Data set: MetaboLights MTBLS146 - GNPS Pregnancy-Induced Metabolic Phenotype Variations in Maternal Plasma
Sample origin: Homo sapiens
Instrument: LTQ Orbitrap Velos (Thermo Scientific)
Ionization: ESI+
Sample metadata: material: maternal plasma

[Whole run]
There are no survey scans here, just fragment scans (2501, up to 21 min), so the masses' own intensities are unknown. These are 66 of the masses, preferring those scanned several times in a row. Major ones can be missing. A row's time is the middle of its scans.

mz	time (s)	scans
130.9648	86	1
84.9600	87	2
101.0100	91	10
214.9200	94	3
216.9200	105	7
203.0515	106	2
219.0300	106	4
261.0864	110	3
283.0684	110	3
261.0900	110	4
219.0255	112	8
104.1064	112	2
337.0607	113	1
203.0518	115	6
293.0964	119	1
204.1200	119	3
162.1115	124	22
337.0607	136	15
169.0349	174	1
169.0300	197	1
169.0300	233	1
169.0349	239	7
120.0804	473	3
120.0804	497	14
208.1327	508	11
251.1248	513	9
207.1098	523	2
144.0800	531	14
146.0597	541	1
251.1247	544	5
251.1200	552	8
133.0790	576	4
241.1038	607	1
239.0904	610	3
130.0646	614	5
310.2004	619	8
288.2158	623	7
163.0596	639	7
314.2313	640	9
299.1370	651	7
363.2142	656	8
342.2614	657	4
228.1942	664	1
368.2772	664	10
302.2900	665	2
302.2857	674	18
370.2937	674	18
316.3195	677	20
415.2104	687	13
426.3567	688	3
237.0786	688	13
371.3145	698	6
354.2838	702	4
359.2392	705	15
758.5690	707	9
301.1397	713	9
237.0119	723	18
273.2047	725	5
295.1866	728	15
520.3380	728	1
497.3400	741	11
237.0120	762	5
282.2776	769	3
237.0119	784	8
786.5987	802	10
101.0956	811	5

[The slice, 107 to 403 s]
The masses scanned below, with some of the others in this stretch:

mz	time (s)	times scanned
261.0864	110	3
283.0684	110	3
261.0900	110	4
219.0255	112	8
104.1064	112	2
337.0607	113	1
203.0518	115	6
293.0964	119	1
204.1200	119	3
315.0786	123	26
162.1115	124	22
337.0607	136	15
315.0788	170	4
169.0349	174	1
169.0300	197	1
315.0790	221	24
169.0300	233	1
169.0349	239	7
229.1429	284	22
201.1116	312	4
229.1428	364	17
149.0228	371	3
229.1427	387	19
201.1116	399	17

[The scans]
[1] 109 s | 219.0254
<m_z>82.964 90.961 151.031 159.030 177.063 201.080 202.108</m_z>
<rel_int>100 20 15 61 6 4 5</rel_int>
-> Likely inorganic or metal-containing ion. This scan alone may not settle the call.

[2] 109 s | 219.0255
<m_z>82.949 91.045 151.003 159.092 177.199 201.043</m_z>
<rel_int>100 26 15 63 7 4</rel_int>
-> Likely inorganic or metal-containing ion. This scan alone may not settle the call.

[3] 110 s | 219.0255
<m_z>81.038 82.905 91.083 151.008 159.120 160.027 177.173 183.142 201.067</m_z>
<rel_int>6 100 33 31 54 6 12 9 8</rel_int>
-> Likely inorganic or metal-containing ion. This scan alone may not settle the call.

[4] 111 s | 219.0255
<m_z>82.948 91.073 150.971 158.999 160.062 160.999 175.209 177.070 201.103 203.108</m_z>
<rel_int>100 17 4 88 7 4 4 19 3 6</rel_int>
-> Likely inorganic or metal-containing ion. This scan alone may not settle the call.

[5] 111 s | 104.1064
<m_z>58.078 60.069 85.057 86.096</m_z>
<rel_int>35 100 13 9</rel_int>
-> Ion formula probably C5H14NO+. Much of the strong signal is not assigned to this ion.

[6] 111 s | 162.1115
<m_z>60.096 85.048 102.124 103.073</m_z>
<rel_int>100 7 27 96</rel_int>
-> Ion formula probably C7H16NO3+. This scan alone may not settle the call. Much of the strong signal is not assigned to this ion.

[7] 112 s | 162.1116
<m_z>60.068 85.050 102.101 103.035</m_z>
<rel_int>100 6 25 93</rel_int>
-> Ion formula C7H16NO3+; adduct and structure open. This scan alone may not settle the call. Much of the strong signal is not assigned to this ion.

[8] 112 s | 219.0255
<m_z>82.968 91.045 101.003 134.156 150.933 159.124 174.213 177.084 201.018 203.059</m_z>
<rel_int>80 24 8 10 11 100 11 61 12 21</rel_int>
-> Likely inorganic or metal-containing ion. This scan alone may not settle the call.

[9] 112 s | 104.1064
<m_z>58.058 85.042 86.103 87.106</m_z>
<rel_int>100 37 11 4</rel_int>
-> Ion formula probably C5H14NO+. Much of the strong signal is not assigned to this ion.

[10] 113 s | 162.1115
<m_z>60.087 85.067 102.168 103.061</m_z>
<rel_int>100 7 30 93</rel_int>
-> Ion formula C7H16NO3+; adduct and structure open. This scan alone may not settle the call. Much of the strong signal is not assigned to this ion.

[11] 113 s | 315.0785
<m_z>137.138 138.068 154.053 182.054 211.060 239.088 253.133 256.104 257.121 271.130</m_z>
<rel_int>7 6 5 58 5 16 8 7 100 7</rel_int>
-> Ion formula probably C10H16N2NaO8+. This scan alone may not settle the call. Much of the strong signal is not assigned to this ion.

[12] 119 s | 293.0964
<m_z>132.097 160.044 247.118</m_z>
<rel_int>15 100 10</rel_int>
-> Ion formula C10H17N2O8+; adduct and structure open. This scan alone may not settle the call.

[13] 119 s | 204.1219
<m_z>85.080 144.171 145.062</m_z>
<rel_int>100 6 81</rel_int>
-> Ion formula C9H18NO4+; adduct and structure open. This scan alone may not settle the call. Much of the strong signal is not assigned to this ion.

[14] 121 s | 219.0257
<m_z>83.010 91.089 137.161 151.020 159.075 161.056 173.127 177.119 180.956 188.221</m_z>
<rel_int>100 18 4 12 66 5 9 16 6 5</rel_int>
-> Likely inorganic or metal-containing ion. This scan alone may not settle the call.

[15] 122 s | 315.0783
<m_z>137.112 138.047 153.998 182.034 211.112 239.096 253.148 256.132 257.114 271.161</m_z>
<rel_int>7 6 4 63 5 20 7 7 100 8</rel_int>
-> Ion formula probably C10H16N2NaO8+. This scan alone may not settle the call. Much of the strong signal is not assigned to this ion.

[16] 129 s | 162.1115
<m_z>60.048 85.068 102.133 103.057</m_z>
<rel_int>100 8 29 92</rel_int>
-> Ion formula probably C7H16NO3+. This scan alone may not settle the call. Much of the strong signal is not assigned to this ion.

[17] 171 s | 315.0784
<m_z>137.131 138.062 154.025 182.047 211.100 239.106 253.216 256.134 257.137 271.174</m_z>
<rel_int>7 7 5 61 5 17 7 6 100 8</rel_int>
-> Ion formula probably C10H16N2NaO8+. This scan alone may not settle the call. Much of the strong signal is not assigned to this ion.

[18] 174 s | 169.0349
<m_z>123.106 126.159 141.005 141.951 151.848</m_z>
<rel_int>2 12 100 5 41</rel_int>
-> Likely Uric acid, O=c1[nH]c(=O)c2[nH]c(O)nc2[nH]1 (C5H4N4O3, [M+H]+). This scan alone may not settle the call.
Possible structures for C5H4N4O3 [M+H]+ (probability):
Uric acid, O=c1[nH]c(=O)c2[nH]c(O)nc2[nH]1 (72%)
something else (28%)

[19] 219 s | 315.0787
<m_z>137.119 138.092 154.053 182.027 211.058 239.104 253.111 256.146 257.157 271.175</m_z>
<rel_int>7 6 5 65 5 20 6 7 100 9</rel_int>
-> Ion formula C10H16N2NaO8+; adduct and structure open. This scan alone may not settle the call. Much of the strong signal is not assigned to this ion.

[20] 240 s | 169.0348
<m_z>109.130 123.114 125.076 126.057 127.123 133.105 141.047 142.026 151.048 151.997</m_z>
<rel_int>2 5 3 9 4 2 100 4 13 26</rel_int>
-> Ion formula probably C5H5N4O3+. This scan alone may not settle the call. Much of the strong signal is not assigned to this ion.

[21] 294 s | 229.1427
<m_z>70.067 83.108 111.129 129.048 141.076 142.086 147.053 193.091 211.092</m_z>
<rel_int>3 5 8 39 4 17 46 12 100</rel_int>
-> Ion formula C12H21O4+; adduct and structure open. This scan alone may not settle the call. Much of the strong signal is not assigned to this ion.

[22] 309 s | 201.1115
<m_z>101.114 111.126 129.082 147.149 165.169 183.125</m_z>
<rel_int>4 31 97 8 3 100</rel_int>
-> Ion formula probably C10H17O4+. This scan alone may not settle the call. Much of the strong signal is not assigned to this ion.

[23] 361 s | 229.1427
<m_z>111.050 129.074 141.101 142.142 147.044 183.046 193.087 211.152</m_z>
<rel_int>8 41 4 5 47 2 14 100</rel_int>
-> Ion formula probably C12H21O4+. This scan alone may not settle the call. Much of the strong signal is not assigned to this ion.

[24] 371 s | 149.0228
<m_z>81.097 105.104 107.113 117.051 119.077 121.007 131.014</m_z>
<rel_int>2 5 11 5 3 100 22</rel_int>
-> Ion formula probably C8H5O3+. This scan alone may not settle the call. Much of the strong signal is not assigned to this ion.

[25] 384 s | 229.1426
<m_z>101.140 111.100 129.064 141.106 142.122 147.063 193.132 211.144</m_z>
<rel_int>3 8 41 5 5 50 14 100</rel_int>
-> Ion formula probably C12H21O4+. This scan alone may not settle the call. Much of the strong signal is not assigned to this ion.

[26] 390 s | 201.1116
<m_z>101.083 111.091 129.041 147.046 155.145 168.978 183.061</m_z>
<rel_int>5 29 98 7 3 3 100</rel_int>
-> Ion formula probably C10H17O4+. This scan alone may not settle the call. Much of the strong signal is not assigned to this ion.

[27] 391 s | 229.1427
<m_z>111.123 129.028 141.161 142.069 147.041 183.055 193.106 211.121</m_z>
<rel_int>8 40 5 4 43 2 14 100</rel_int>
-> Ion formula probably C12H21O4+. This scan alone may not settle the call. Much of the strong signal is not assigned to this ion.

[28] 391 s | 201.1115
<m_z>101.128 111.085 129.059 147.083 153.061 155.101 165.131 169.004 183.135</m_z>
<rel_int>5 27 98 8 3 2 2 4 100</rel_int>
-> Ion formula probably C10H17O4+. This scan alone may not settle the call. Much of the strong signal is not assigned to this ion.

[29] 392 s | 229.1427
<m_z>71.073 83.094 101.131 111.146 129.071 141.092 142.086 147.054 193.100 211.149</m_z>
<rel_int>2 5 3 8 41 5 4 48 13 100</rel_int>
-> Ion formula C12H21O4+; adduct and structure open. This scan alone may not settle the call. Much of the strong signal is not assigned to this ion.

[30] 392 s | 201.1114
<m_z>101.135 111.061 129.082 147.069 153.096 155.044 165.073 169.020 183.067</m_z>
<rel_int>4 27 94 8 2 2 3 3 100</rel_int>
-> Ion formula probably C10H17O4+. This scan alone may not settle the call. Much of the strong signal is not assigned to this ion.

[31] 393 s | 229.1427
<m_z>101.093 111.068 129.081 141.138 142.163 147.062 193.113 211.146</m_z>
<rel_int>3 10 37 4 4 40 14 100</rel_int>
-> Ion formula C12H21O4+; adduct and structure open. This scan alone may not settle the call. Much of the strong signal is not assigned to this ion.

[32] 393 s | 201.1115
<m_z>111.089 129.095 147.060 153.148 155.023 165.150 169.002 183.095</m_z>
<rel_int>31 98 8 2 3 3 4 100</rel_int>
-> Ion formula probably C10H17O4+. This scan alone may not settle the call. Much of the strong signal is not assigned to this ion.

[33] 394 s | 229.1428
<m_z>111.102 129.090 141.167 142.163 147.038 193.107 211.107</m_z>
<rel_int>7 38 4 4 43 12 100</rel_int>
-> Ion formula probably C12H21O4+. This scan alone may not settle the call. Much of the strong signal is not assigned to this ion.

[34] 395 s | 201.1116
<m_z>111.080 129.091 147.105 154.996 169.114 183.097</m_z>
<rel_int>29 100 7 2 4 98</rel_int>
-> Ion formula probably C10H17O4+. This scan alone may not settle the call.
Peak formulas, by exact mass:
129.091: C7H13O2+ (loss of C3H4O2)
111.080: C7H11O+ (loss of C3H6O3)

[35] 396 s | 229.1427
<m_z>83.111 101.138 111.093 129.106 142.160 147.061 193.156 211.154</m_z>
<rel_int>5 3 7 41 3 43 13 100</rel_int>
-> Ion formula probably C12H21O4+. This scan alone may not settle the call. Much of the strong signal is not assigned to this ion.

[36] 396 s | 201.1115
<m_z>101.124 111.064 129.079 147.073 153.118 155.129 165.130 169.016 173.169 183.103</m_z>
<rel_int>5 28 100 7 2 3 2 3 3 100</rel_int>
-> Ion formula probably C10H17O4+. This scan alone may not settle the call.

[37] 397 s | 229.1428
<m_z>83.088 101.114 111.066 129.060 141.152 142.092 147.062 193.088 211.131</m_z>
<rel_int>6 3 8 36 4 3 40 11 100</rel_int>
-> Ion formula probably C12H21O4+. This scan alone may not settle the call.
Peak formulas, by exact mass:
211.131: C12H19O3+ (loss of H2O)

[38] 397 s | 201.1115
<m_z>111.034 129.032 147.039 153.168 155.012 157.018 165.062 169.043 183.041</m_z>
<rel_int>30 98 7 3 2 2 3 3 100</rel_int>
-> Ion formula probably C10H17O4+. This scan alone may not settle the call. Much of the strong signal is not assigned to this ion.

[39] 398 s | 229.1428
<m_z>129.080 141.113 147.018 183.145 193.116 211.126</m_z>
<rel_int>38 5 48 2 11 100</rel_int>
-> Ion formula probably C12H21O4+. This scan alone may not settle the call. Much of the strong signal is not assigned to this ion.

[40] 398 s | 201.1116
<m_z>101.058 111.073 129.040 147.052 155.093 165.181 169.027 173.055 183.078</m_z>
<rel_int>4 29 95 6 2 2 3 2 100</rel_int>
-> Ion formula probably C10H17O4+. This scan alone may not settle the call. Much of the strong signal is not assigned to this ion.

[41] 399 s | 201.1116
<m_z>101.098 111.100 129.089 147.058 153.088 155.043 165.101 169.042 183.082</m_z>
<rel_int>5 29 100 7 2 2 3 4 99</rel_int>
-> Ion formula probably C10H17O4+. This scan alone may not settle the call. Much of the strong signal is not assigned to this ion.

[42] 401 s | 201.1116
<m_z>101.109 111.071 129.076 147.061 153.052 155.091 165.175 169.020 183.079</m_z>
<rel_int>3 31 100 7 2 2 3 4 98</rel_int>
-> Ion formula probably C10H17O4+. This scan alone may not settle the call. Much of the strong signal is not assigned to this ion.

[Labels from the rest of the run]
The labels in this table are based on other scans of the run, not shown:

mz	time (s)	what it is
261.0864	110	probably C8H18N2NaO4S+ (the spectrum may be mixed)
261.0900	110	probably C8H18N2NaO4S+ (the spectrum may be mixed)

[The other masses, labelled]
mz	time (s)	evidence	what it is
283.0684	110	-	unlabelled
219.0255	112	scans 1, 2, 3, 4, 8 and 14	probably an inorganic or metal-containing ion
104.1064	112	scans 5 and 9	tentatively C5H14NO+ (the spectrum may be mixed)
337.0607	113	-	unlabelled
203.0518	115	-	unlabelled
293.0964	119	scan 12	probably C10H17N2O8+
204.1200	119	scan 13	probably C9H18NO4+ (the spectrum may be mixed)
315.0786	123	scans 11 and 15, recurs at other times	tentatively C10H16N2NaO8+ (the spectrum may be mixed) (perhaps background, or a peak's tail)
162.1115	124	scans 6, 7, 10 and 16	tentatively C7H16NO3+ (the spectrum may be mixed)
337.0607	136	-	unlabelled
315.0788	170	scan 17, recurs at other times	tentatively C10H16N2NaO8+ (the spectrum may be mixed) (perhaps background, or a peak's tail)
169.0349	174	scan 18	likely Uric acid, C5H4N4O3 [M+H]+
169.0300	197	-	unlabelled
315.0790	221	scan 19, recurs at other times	probably C10H16N2NaO8+ (the spectrum may be mixed) (perhaps background, or a peak's tail)
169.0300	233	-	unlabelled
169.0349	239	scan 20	tentatively C5H5N4O3+ (the spectrum may be mixed)
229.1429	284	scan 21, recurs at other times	probably C12H21O4+ (the spectrum may be mixed) (perhaps background, or a peak's tail)
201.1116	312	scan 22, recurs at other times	tentatively C10H17O4+ (the spectrum may be mixed) (perhaps background, or a peak's tail)
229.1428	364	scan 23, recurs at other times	tentatively C12H21O4+ (the spectrum may be mixed) (perhaps background, or a peak's tail)
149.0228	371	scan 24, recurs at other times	tentatively C8H5O3+ (the spectrum may be mixed) (perhaps background, or a peak's tail)
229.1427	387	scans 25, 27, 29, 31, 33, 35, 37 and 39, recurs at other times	tentatively C12H21O4+ (the spectrum may be mixed) (perhaps background, or a peak's tail)
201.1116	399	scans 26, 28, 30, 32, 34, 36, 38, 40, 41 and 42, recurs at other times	tentatively C10H17O4+ (the spectrum may be mixed) (perhaps background, or a peak's tail)